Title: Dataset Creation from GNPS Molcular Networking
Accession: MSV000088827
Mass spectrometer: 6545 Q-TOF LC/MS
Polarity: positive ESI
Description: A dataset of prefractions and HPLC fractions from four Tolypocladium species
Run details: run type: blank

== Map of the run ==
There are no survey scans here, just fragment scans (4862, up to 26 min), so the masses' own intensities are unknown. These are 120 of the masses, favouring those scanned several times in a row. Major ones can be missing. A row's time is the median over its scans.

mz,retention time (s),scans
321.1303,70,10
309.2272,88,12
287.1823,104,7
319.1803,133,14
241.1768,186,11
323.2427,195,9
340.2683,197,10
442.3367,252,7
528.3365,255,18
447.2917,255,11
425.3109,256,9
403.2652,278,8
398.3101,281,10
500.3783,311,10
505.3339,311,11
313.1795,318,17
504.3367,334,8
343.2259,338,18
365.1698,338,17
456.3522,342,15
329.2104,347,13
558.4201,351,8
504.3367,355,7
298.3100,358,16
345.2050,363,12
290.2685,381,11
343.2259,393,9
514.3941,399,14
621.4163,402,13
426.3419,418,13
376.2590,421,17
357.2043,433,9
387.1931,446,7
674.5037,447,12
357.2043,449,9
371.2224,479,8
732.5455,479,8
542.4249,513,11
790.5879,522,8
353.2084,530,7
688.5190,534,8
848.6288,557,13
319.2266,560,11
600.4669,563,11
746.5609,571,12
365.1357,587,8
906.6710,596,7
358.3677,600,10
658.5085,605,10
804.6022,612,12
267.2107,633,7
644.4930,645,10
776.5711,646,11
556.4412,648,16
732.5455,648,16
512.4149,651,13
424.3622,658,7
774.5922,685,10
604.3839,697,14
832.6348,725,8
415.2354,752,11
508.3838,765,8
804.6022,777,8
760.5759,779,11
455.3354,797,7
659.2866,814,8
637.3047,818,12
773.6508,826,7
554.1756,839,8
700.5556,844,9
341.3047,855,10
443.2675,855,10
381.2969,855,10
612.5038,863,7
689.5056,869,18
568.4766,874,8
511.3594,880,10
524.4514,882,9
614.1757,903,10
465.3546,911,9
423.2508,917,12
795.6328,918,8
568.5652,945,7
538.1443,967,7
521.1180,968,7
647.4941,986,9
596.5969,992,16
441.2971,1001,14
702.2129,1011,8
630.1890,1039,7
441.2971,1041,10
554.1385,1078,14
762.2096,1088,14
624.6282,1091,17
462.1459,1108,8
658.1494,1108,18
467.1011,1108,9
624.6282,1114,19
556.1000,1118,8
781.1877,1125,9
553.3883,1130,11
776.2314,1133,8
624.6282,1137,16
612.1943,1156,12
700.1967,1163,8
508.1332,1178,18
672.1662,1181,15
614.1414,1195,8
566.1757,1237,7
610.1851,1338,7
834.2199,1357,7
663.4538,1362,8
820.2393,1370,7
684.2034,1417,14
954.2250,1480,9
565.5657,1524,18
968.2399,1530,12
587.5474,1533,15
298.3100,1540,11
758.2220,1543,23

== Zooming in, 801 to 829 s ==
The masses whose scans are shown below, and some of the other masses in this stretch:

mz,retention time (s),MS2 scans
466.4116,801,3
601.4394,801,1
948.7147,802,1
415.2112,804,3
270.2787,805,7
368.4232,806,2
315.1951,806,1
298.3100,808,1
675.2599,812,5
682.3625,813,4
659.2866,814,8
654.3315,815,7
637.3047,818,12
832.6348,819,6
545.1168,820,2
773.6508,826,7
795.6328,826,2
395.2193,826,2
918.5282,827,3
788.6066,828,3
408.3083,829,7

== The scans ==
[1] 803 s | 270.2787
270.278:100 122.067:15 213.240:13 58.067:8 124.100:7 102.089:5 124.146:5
Composition C17H36NO+; not identified further. This scan alone may not settle the call.

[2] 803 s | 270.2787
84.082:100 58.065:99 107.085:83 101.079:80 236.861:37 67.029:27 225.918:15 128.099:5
Composition C17H36NO+; not identified further. This scan alone may not settle the call.

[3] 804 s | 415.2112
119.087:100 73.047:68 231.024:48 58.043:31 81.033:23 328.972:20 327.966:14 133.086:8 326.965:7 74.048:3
Best ion formula, uncertain: C24H31O6+. Much of the strong signal is not assigned to this ion.

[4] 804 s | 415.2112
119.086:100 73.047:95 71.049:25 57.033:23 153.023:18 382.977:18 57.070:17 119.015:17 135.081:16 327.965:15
Best ion formula, uncertain: C24H31O6+. Much of the strong signal is not assigned to this ion.

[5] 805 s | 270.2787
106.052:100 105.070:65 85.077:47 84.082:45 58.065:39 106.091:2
Composition C17H36NO+; not identified further. This scan alone may not settle the call. Much of the strong signal is not assigned to this ion.

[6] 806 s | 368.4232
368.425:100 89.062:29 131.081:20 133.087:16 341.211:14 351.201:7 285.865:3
Best ion formula, uncertain: C25H54N+. This scan alone may not settle the call.

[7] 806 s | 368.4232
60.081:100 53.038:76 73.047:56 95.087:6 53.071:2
Best ion formula, uncertain: C25H54N+. This scan alone may not settle the call.

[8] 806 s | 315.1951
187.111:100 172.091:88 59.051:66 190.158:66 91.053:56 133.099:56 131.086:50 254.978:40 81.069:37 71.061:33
By mass alone: 131.086 C10H11+, 91.053 C7H7+, 81.069 C6H9+, 71.061 C3H7N2+.

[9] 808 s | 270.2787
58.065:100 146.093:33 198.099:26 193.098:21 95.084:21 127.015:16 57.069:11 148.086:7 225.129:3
Best ion formula, uncertain: C17H36NO+.

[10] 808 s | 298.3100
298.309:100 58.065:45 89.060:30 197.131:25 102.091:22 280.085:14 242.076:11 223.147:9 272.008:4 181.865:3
Likely formula C19H39NO ([M+H]+, ion C19H40NO+).

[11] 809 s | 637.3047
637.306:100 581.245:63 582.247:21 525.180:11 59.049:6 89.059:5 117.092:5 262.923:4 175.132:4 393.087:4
Neutral losses: C4H8 to 581.245. Likely formula C33H50O8P2 ([M+H]+, ion C33H51O8P2+). This scan alone may not settle the call.
Structure candidates for C33H50O8P2 [M+H]+, most likely first: CC(C)(C)c1ccc(OP2(=O)OCC3(CO2)COP(=O)(Oc2ccc(C(C)(C)C)cc2C(C)(C)C)OC3)c(C(C)(C)C)c1 (0.35); something else (0.65)

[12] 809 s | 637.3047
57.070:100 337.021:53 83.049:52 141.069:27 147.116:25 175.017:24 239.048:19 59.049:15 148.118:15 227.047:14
Likely formula C33H50O8P2 ([M+H]+, ion C33H51O8P2+). This scan alone may not settle the call.
Structure candidates for C33H50O8P2 [M+H]+, most likely first: CC(C)(C)c1ccc(OP2(=O)OCC3(CO2)COP(=O)(Oc2ccc(C(C)(C)C)cc2C(C)(C)C)OC3)c(C(C)(C)C)c1 (0.35); something else (0.65)

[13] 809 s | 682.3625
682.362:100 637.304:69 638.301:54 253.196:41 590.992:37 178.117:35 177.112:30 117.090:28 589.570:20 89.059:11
Neutral losses: C2H7N to 637.304. By mass alone: 89.059 C4H9O2+.

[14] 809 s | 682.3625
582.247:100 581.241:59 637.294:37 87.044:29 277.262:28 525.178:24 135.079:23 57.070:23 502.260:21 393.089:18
By mass alone: 87.044 C4H7O2+, 57.070 C4H9+.

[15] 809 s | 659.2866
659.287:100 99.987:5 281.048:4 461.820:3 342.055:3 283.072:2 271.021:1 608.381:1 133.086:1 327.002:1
Elutes with scan 11, and the two masses fit one molecule, C33H50O8P2, as [M+H]+ there and [M+Na]+ here. That would make the ion C33H50NaO8P2+.

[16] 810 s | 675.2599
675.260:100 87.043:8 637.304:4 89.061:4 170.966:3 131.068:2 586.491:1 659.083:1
Best ion formula, uncertain: C33H50KO8P2+. Another ion of the same compound would help confirm this.

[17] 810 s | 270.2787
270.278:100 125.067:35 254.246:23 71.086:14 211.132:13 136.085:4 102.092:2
Best ion formula, uncertain: C17H36NO+. This scan alone may not settle the call.

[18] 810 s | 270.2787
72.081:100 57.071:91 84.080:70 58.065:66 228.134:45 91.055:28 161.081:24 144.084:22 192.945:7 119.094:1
Best ion formula, uncertain: C17H36NO+.

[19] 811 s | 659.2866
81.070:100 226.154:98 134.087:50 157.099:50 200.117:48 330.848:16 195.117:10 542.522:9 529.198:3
Elutes with scan 11, and the two masses fit one molecule, C33H50O8P2, as [M+H]+ there and [M+Na]+ here. The ion is then C33H50NaO8P2+.

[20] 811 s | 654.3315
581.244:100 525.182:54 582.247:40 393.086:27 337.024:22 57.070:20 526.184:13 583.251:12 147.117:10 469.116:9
Comes out with scan 11, and together they fit one molecule, C33H50O8P2, as [M+H]+ there and [M+NH4]+ here. That would make the ion C33H54NO8P2+.
Structure candidates for C33H50O8P2 [M+NH4]+, most likely first: CC(C)(C)c1ccc(OP2(=O)OCC3(CO2)COP(=O)(Oc2ccc(C(C)(C)C)cc2C(C)(C)C)OC3)c(C(C)(C)C)c1 (0.26); something else (0.74)

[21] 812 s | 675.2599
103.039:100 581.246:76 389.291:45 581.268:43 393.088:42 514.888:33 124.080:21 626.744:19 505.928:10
Best ion formula, uncertain: C33H50KO8P2+. Another ion of the same compound would help confirm this.

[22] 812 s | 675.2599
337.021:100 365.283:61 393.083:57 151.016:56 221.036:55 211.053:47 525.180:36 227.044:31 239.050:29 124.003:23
Best ion formula, uncertain: C33H50KO8P2+. Another ion of the same compound would help confirm this.

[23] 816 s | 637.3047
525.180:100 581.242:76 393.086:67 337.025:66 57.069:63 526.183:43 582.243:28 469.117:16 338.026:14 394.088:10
Neutral losses: C4H8 to 581.242. Best ion formula, uncertain: C33H51O8P2+.
Structure candidates for C33H50O8P2 [M+H]+, most likely first: CC(C)(C)c1ccc(OP2(=O)OCC3(CO2)COP(=O)(Oc2ccc(C(C)(C)C)cc2C(C)(C)C)OC3)c(C(C)(C)C)c1 (0.44); something else (0.56)

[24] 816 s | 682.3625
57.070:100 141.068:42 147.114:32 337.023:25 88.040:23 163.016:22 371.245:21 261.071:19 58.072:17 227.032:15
By mass alone: 88.040 C3H6NO2+, 57.070 C4H9+.

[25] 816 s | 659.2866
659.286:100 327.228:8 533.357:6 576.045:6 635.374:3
Appears at about the same time as scan 11, and the two masses fit one molecule, C33H50O8P2, as [M+H]+ there and [M+Na]+ here. The ion is then C33H50NaO8P2+.

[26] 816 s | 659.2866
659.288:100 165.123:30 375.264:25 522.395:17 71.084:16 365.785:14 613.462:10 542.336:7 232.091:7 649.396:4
Comes out with scan 11, and the two masses fit one molecule, C33H50O8P2, as [M+H]+ there and [M+Na]+ here. That would make the ion C33H50NaO8P2+.

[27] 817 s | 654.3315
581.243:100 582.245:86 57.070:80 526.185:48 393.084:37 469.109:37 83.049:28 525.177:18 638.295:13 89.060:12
Comes out with scan 11, and the two masses fit one molecule, C33H50O8P2, as [M+H]+ there and [M+NH4]+ here. The ion is then C33H54NO8P2+.
Structure candidates for C33H50O8P2 [M+NH4]+, most likely first: CC(C)(C)c1ccc(OP2(=O)OCC3(CO2)COP(=O)(Oc2ccc(C(C)(C)C)cc2C(C)(C)C)OC3)c(C(C)(C)C)c1 (0.46); something else (0.54)

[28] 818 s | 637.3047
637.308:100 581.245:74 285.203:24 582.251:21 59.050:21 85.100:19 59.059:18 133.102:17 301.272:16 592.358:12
[M+Na]+ of C37H43FN2O5; best candidate, uncertain: CC(C)c1c(C(=O)Nc2ccccc2)c(-c2ccccc2)c(-c2ccc(F)cc2)n1CCC(O)CC(O)CC(=O)OC(C)(C)C. This scan alone may not settle the call.
Structure candidates for C37H43FN2O5 [M+Na]+, most likely first: CC(C)c1c(C(=O)Nc2ccccc2)c(-c2ccccc2)c(-c2ccc(F)cc2)n1CCC(O)CC(O)CC(=O)OC(C)(C)C (0.66); something else (0.34)

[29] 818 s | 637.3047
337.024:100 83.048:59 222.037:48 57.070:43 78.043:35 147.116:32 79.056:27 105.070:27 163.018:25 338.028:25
Best ion formula, uncertain: C37H43FN2NaO5+. This scan alone may not settle the call.

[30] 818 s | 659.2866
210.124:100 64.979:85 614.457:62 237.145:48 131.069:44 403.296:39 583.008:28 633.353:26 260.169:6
Appears at about the same time as scan 28, and together they fit one molecule, C37H43FN2O5, as [M+Na]+ there and [M+2Na-H]+ here. Without that clue: Likely formula C33H50O8P2 ([M+Na]+, ion C33H50NaO8P2+). Another ion of the same compound would help confirm this.

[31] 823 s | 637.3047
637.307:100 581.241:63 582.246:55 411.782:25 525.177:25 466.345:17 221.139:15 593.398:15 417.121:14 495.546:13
Neutral losses: C4H8 to 581.241. [M+Na]+ of C37H43FN2O5, probably CC(C)c1c(C(=O)Nc2ccccc2)c(-c2ccccc2)c(-c2ccc(F)cc2)n1CCC(O)CC(O)CC(=O)OC(C)(C)C.
Structure candidates for C37H43FN2O5 [M+Na]+, most likely first: CC(C)c1c(C(=O)Nc2ccccc2)c(-c2ccccc2)c(-c2ccc(F)cc2)n1CCC(O)CC(O)CC(=O)OC(C)(C)C (0.72); something else (0.28)

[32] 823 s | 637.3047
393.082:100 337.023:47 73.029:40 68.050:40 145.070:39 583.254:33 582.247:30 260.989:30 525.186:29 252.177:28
[M+Na]+ of C37H43FN2O5; best candidate, uncertain: CC(C)c1c(C(=O)Nc2ccccc2)c(-c2ccccc2)c(-c2ccc(F)cc2)n1CCC(O)CC(O)CC(=O)OC(C)(C)C. This scan alone may not settle the call.
Structure candidates for C37H43FN2O5 [M+Na]+, most likely first: CC(C)c1c(C(=O)Nc2ccccc2)c(-c2ccccc2)c(-c2ccc(F)cc2)n1CCC(O)CC(O)CC(=O)OC(C)(C)C (0.66); something else (0.34)

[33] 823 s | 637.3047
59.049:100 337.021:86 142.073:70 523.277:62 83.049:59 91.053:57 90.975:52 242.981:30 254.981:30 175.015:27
[M+Na]+ of C37H43FN2O5; best candidate, uncertain: CC(C)c1c(C(=O)Nc2ccccc2)c(-c2ccccc2)c(-c2ccc(F)cc2)n1CCC(O)CC(O)CC(=O)OC(C)(C)C. This scan alone may not settle the call.
Structure candidates for C37H43FN2O5 [M+Na]+, most likely first: CC(C)c1c(C(=O)Nc2ccccc2)c(-c2ccccc2)c(-c2ccc(F)cc2)n1CCC(O)CC(O)CC(=O)OC(C)(C)C (0.66); something else (0.34)

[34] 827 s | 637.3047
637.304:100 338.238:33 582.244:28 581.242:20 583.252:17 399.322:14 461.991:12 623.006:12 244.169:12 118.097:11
Neutral losses: C4H8 to 581.242. Best ion formula, uncertain: C23H46N6NaO13+. This scan alone may not settle the call.

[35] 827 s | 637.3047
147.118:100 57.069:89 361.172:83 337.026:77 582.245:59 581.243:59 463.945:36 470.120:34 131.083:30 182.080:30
Neutral losses: C4H8 to 581.243. [M+Na]+ of C37H43FN2O5; best candidate, uncertain: CC(C)c1c(C(=O)Nc2ccccc2)c(-c2ccccc2)c(-c2ccc(F)cc2)n1CCC(O)CC(O)CC(=O)OC(C)(C)C. This scan alone may not settle the call.
Structure candidates for C37H43FN2O5 [M+Na]+, most likely first: CC(C)c1c(C(=O)Nc2ccccc2)c(-c2ccccc2)c(-c2ccc(F)cc2)n1CCC(O)CC(O)CC(=O)OC(C)(C)C (0.66); something else (0.34)

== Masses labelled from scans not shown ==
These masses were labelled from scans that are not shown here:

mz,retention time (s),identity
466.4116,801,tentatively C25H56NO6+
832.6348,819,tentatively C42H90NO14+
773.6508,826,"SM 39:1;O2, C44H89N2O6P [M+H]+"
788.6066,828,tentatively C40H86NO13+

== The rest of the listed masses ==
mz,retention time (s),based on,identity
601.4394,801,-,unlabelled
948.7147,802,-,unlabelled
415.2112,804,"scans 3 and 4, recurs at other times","tentatively C24H31O6+ (the spectrum may be mixed) (perhaps background, or a peak's tail)"
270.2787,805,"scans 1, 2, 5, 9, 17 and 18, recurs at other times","probably C17H36NO+ (perhaps background, or a peak's tail)"
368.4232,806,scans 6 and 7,tentatively C25H54N+
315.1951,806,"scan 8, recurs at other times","unlabelled (perhaps background, or a peak's tail)"
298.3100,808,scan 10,probably C19H39NO [M+H]+
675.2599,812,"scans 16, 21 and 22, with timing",probably [M+K]+ of the molecule that gives 654.3315 (C33H50O8P2)
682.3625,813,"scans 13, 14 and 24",unlabelled
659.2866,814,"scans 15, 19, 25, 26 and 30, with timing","probably C33H50O8P2 [M+Na]+, though it may just be [M+2Na-H]+ of the molecule that gives 637.3047 (C37H43FN2O5)"
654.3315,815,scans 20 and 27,probably C33H50O8P2 [M+NH4]+
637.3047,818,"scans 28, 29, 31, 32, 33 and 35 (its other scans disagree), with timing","likely CC(C)c1c(C(=O)Nc2ccccc2)c(-c2ccccc2)c(-c2ccc(F)cc2)n1CCC(O)CC(O)CC(=O)OC(C)(C)C, C37H43FN2O5 [M+Na]+, though it may just be [M+H]+ of the molecule that gives 654.3315 (C33H50O8P2)"
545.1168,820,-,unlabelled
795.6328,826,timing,probably [M+Na]+ of the molecule that gives 773.6508 (SM 39:1;O2)
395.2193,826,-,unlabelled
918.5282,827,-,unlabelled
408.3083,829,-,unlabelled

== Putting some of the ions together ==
- At 815 s, 2 masses probably come from one molecule, C33H50O8P2: 654.3315 [M+NH4]+ and 675.2599 [M+K]+.
- At 826 s, 2 masses probably come from one molecule, SM 39:1;O2 (C44H89N2O6P): 773.6508 [M+H]+ and 795.6328 [M+Na]+.